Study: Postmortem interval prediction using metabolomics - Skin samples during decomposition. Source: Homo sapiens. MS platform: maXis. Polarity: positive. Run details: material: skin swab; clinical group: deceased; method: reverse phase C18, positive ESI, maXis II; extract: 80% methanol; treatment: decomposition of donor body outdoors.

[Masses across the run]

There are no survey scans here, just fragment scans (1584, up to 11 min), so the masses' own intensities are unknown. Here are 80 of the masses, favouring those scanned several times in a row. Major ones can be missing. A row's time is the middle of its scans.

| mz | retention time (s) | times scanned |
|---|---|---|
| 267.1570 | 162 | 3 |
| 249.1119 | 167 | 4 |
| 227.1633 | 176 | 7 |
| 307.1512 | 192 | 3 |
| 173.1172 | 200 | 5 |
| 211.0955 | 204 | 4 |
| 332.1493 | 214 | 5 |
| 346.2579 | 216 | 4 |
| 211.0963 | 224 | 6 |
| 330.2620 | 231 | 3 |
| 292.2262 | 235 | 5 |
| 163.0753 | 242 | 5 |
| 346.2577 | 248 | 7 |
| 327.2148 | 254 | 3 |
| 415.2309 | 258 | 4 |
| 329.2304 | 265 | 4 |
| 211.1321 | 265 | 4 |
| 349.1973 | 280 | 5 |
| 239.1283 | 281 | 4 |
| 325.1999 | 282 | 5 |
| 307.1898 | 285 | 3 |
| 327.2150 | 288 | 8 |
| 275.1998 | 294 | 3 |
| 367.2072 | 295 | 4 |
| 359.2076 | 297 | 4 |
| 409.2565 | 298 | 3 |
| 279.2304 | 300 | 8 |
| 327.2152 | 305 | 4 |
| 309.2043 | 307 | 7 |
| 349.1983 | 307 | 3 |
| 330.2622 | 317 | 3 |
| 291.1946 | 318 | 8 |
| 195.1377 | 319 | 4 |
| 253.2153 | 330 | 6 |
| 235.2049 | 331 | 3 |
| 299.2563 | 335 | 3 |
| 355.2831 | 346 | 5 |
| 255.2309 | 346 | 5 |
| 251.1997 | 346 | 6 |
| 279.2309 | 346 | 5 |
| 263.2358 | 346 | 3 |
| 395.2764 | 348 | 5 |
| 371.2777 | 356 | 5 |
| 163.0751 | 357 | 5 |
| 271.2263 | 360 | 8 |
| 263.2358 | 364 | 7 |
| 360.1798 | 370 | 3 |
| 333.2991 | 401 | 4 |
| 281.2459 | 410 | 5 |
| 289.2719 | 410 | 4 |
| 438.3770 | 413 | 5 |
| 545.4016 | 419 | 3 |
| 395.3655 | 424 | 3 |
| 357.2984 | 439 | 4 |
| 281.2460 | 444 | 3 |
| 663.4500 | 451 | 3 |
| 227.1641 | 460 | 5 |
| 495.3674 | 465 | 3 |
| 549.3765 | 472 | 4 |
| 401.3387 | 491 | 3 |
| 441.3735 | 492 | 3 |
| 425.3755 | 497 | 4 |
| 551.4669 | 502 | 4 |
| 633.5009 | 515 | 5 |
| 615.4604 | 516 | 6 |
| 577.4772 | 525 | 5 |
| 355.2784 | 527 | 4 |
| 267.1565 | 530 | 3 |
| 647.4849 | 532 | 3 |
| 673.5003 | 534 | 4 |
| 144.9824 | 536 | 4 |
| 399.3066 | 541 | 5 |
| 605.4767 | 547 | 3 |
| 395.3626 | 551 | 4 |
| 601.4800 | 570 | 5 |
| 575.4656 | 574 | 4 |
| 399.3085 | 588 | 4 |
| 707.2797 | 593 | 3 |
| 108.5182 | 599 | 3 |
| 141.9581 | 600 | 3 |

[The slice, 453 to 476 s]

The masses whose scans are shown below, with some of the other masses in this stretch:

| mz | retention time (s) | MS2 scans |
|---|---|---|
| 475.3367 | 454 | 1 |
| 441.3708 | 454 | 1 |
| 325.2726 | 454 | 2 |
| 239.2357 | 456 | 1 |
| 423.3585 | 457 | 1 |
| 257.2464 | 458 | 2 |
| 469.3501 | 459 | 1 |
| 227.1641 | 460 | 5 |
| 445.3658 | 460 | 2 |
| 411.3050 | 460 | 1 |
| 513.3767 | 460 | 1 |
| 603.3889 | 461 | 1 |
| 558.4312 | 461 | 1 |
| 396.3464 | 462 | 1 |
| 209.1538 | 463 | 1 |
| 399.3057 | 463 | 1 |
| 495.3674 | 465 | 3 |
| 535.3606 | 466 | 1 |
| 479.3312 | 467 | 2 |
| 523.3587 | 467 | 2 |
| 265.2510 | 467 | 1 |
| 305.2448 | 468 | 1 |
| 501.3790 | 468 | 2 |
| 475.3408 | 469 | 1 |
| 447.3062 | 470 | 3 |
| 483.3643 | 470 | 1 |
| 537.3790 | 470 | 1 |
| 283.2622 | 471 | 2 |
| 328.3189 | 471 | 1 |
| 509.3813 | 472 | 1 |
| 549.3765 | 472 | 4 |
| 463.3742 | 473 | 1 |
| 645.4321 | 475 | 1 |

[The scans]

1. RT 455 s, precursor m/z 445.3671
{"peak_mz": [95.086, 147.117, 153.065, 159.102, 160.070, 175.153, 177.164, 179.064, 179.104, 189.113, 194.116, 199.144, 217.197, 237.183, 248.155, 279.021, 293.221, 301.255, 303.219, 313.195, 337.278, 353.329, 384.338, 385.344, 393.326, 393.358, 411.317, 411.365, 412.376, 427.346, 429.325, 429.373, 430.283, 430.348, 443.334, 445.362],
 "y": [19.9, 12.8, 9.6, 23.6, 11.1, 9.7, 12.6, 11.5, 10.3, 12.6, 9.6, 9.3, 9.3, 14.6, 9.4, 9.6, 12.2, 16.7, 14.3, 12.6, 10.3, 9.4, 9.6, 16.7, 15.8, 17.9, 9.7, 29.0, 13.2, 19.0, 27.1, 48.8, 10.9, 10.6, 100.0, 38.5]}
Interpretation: Best ion formula, uncertain: C29H49O3+. This scan alone may not settle the call.

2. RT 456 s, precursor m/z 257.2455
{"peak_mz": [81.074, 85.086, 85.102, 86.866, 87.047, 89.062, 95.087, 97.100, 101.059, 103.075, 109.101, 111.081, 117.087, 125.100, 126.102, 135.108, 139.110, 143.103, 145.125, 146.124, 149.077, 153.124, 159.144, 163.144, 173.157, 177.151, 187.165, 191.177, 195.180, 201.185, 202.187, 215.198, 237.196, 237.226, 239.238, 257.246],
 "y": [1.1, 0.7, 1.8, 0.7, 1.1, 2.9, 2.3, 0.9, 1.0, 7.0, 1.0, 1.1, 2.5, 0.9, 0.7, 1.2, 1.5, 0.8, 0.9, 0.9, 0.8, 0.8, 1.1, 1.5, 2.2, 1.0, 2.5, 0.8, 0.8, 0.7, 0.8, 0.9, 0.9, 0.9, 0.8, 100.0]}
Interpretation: Ion formula C16H33O2+; adduct and structure open.

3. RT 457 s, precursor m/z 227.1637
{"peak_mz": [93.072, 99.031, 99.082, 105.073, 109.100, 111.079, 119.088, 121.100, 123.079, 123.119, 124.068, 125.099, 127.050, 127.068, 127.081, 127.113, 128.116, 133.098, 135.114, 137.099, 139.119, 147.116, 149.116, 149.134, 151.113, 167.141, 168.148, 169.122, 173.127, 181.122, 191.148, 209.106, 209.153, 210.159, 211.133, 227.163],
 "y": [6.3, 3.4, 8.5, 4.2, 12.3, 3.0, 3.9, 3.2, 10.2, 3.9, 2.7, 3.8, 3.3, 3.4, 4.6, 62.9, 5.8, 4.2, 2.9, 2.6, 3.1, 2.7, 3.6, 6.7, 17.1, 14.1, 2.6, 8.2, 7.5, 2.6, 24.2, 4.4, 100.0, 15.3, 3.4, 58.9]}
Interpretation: C13H23O3+; most likely C13H22O3 as [M+H]+. No structure assigned. This scan alone may not settle the call.
Chance of each structure for C13H22O3 [M+H]+: 6,6-dimethyl-2,5,10-undecanetrione, CC(=O)CCCC(C)(C)C(=O)CCC(C)=O: 0.22 | something else: 0.78
Annotated peaks: m/z 227.163 precursor | m/z 209.153 C13H21O2+ loss of H2O | m/z 169.122 C10H17O2+ loss of C3H6O | m/z 151.113 C10H15O+ loss of C3H8O2 | m/z 149.134 C11H17+ loss of C2H6O3 | m/z 127.113 C8H15O+ loss of C5H8O2 | m/z 123.079 C8H11O+ loss of C5H12O2 | m/z 109.100 C8H13+ loss of C5H10O3

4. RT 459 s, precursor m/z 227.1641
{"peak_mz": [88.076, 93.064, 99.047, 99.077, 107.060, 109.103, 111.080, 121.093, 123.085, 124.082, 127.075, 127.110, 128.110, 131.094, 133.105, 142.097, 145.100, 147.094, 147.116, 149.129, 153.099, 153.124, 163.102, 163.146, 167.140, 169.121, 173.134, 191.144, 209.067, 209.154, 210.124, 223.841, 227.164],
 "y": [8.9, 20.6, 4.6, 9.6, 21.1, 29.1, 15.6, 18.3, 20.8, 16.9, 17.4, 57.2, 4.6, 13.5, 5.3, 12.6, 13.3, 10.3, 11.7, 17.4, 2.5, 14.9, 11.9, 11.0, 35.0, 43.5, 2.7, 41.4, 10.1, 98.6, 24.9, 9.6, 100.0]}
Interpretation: Best ion formula, uncertain: C13H23O3+.
Annotated peaks: m/z 227.164 precursor | m/z 209.154 C13H21O2+ loss of H2O | m/z 191.144 C13H19O+ loss of 2 H2O | m/z 169.121 C10H17O2+ loss of C3H6O | m/z 147.116 C11H15+ | m/z 145.100 C11H13+ | m/z 127.110 C8H15O+ loss of C5H8O2 | m/z 127.075 C7H11O2+ loss of C6H12O | m/z 111.080 C7H11O+ loss of C6H12O2 | m/z 109.103 C8H13+ loss of C5H10O3

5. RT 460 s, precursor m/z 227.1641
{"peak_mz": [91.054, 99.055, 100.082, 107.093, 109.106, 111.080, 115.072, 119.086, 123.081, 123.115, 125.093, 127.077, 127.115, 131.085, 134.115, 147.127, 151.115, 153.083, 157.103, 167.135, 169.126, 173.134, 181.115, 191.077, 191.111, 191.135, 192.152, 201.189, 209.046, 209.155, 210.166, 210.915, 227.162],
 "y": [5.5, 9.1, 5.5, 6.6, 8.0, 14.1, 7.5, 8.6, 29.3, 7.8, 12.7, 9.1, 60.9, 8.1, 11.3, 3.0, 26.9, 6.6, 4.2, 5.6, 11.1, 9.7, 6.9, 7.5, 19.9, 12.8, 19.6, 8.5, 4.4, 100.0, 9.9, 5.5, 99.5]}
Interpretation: Best ion formula, uncertain: C13H23O3+.
Chance of each structure for C13H22O3 [M+H]+: 7-[(4R)-2,2-dimethyl-1,3-dioxan-4-yl]hept-3-en-2-one, CC(=O)C=CCCCC1CCOC(C)(C)O1: 0.18 | CC1(C)OC(CCC2=CCCO2)C(C)(C)O1: 0.08 | CCC(O)C(C)C1=C(C)C(=O)C(C)C(C)O1: 0.06 | CC12CCC(O)C(C)(C)C13CCC(C2)OO3: 0.06 | something else: 0.62
Annotated peaks: m/z 227.162 precursor | m/z 209.155 C13H21O2+ loss of H2O | m/z 173.134 C13H17+ loss of 3 H2O | m/z 157.103 C12H13+ | m/z 131.085 C10H11+ | m/z 123.081 C8H11O+ loss of C5H12O2 | m/z 119.086 C9H11+ | m/z 111.080 C7H11O+ loss of C6H12O2 | m/z 91.054 C7H7+

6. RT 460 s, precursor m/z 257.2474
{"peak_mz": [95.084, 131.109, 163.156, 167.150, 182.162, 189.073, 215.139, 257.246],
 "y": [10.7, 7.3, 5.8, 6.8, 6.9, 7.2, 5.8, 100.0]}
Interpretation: Best ion formula, uncertain: C16H33O2+.

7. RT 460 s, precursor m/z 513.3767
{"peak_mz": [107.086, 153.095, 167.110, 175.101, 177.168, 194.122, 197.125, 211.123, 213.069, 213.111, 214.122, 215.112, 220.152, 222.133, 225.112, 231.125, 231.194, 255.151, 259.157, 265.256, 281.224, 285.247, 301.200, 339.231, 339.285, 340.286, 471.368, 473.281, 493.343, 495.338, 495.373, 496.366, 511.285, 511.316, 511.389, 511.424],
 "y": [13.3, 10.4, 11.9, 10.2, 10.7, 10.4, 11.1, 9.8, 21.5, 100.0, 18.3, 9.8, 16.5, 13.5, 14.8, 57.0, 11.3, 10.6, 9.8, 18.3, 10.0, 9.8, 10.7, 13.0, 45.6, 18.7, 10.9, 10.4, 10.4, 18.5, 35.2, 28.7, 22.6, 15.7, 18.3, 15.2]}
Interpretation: Best ion formula, uncertain: C29H53O7+.

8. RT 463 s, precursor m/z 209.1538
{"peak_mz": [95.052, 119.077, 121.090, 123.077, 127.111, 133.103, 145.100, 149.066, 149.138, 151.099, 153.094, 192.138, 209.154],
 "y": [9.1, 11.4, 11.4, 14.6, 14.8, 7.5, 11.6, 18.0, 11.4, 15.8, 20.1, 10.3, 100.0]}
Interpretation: Best ion formula, uncertain: C13H21O2+. Another ion of the same compound would help confirm this.

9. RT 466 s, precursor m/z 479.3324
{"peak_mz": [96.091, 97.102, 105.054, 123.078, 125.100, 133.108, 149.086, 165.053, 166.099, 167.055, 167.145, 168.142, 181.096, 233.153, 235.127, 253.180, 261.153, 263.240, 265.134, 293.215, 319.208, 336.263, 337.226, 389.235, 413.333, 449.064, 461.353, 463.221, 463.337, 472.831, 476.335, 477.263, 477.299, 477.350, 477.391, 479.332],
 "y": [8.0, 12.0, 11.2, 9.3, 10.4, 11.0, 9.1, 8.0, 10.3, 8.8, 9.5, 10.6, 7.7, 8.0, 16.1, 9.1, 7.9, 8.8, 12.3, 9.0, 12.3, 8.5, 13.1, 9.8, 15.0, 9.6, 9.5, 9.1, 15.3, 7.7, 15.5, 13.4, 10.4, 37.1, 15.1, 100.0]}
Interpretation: Fragments with one fitting formula: 167.145 C11H19O+, 105.054 C4H9O3+, 97.102 C7H13+.

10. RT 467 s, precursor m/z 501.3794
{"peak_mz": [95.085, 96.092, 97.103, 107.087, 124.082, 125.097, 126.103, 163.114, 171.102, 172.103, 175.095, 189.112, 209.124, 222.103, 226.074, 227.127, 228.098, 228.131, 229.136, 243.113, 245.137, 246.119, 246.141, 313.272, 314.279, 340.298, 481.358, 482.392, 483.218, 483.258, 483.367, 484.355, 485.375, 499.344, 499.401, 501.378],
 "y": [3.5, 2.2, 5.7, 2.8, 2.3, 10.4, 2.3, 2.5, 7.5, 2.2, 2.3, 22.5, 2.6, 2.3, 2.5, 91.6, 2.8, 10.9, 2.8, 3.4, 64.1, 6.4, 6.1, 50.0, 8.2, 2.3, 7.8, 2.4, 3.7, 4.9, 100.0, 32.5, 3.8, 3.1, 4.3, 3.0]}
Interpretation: Best ion formula, uncertain: C28H53O7+.
Annotated peaks: m/z 501.378 precursor | m/z 483.367 C28H51O6+ loss of H2O | m/z 313.272 C19H37O3+ loss of C9H16O4 | m/z 245.137 C12H21O5+ | m/z 227.127 C12H19O4+ | m/z 189.112 C9H17O4+ | m/z 171.102 C9H15O3+ | m/z 125.097 C8H13O+ | m/z 97.103 C7H13+

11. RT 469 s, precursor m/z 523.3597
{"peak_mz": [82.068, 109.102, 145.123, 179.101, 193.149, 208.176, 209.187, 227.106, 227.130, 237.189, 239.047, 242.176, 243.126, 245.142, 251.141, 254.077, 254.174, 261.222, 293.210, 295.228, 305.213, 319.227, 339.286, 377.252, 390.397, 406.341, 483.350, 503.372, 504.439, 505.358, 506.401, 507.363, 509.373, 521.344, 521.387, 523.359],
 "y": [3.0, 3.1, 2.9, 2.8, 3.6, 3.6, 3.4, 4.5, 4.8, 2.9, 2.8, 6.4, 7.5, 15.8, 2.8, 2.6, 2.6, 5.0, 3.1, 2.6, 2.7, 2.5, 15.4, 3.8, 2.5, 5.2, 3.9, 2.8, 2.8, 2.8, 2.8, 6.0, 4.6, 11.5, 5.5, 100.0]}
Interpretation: Ion formula C28H52NaO7+; adduct and structure open. Another ion of the same compound would help confirm this.

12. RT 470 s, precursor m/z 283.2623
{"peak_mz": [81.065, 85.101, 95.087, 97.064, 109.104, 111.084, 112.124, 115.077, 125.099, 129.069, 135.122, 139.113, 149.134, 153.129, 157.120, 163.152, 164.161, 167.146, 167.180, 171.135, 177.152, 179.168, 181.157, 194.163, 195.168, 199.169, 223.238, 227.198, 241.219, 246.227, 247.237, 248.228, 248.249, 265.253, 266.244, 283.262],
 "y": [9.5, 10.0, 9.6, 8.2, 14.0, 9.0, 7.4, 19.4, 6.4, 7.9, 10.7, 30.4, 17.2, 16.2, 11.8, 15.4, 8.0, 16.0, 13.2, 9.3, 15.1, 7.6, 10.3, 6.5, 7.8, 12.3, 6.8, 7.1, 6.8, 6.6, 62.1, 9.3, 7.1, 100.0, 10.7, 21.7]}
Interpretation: Tentatively the lipid FA 18:1 (C18H34O2, [M+H]+).
Annotated peaks: m/z 283.262 precursor | m/z 265.253 C18H33O+ loss of H2O | m/z 241.219 C15H29O2+ loss of C3H6 | m/z 199.169 C12H23O2+ loss of C6H12 | m/z 167.180 C12H23+ loss of C6H12O2 | m/z 149.134 C11H17+ | m/z 139.113 C9H15O+ loss of C9H20O | m/z 115.077 C6H11O2+ loss of C12H24 | m/z 97.064 C6H9O+ loss of C12H26O | m/z 95.087 C7H11+ loss of C11H24O2 | m/z 85.101 C6H13+ loss of C12H22O2

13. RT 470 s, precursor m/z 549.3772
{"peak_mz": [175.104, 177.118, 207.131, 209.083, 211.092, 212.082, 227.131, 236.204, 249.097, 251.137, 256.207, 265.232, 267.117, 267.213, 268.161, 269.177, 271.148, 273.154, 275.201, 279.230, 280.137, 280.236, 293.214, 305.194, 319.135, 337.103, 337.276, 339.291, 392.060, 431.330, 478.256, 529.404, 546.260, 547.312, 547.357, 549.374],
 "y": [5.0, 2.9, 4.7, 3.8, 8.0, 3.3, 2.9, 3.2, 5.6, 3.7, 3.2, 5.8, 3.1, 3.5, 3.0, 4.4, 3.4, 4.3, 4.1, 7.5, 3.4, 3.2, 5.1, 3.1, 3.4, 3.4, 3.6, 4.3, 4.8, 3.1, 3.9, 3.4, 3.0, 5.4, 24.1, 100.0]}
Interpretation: Ion formula C30H54NaO7+; adduct and structure open. Another ion of the same compound would help confirm this.

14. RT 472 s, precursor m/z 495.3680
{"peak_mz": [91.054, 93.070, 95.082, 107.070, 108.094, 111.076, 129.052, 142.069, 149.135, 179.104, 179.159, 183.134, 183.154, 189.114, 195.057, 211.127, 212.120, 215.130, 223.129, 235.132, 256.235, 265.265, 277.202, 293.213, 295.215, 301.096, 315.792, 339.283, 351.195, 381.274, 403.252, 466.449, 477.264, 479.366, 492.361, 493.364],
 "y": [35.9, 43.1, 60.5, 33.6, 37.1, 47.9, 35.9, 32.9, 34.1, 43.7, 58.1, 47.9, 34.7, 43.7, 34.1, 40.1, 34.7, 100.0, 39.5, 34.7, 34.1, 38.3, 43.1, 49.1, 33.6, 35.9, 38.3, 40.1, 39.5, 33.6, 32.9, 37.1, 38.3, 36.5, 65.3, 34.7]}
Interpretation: Best ion formula, uncertain: C27H52NaO6+. Another ion of the same compound would help confirm this.

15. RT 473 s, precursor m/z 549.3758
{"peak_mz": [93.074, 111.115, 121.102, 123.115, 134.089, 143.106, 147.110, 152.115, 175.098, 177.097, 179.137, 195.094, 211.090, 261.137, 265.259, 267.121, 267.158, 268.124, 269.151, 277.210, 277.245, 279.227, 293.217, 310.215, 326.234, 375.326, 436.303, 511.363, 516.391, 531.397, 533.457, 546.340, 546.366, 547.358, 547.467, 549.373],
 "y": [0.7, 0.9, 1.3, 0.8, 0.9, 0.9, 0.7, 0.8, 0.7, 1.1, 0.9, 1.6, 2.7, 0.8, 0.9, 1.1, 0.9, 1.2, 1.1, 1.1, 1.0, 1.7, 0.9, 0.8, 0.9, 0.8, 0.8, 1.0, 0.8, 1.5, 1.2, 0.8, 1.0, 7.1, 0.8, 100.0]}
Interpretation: Ion formula C30H54NaO7+; adduct and structure open. Another ion of the same compound would help confirm this.

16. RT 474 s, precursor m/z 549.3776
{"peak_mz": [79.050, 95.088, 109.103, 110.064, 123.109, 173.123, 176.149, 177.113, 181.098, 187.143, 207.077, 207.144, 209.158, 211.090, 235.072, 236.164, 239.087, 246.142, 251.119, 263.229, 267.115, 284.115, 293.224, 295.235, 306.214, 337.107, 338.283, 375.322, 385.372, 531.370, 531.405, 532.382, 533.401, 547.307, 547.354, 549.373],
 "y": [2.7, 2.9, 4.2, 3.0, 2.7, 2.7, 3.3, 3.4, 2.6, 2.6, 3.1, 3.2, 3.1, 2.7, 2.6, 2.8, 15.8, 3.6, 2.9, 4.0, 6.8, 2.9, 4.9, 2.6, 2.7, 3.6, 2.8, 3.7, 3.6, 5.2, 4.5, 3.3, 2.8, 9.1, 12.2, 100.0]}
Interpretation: Ion formula C30H54NaO7+; adduct and structure open. Another ion of the same compound would help confirm this.

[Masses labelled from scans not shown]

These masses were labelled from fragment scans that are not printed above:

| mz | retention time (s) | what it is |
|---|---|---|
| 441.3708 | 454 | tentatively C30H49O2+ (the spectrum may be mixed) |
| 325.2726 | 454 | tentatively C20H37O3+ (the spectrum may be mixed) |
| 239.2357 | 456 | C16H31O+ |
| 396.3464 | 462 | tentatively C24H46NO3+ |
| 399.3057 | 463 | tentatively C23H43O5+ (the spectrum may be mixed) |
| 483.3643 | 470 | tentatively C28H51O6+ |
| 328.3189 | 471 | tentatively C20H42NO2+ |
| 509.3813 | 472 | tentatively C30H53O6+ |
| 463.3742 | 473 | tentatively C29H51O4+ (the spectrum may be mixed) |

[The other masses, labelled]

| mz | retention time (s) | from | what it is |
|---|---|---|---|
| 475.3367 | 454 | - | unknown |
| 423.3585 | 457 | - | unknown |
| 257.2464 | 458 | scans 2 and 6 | probably C16H33O2+ |
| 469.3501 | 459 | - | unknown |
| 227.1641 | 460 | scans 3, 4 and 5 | probably C13H22O3 [M+H]+ |
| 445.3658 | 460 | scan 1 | tentatively C29H49O3+ |
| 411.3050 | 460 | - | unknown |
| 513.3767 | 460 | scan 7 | tentatively C29H53O7+ |
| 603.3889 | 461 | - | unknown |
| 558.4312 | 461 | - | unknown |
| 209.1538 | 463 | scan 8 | tentatively C13H21O2+ |
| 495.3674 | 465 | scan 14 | tentatively C27H52NaO6+ |
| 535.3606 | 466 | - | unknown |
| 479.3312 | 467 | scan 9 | unknown |
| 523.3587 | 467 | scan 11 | probably C28H52NaO7+ |
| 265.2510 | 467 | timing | probably [M+H-H2O]+ of the molecule that gives 283.2622 (tentatively FA 18:1) |
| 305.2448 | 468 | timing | probably [M+Na]+ of the molecule that gives 283.2622 (tentatively FA 18:1) |
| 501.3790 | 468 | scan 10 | tentatively C28H53O7+ |
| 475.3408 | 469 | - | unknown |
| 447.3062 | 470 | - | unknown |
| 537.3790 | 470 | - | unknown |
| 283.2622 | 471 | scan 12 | tentatively FA 18:1, C18H34O2 [M+H]+ |
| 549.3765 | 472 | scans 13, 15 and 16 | probably C30H54NaO7+ |
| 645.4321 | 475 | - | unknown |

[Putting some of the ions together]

- At 471 s, 3 masses probably come from one molecule, tentatively FA 18:1 (C18H34O2): 283.2622 [M+H]+, 305.2448 [M+Na]+ and 265.2510 [M+H-H2O]+.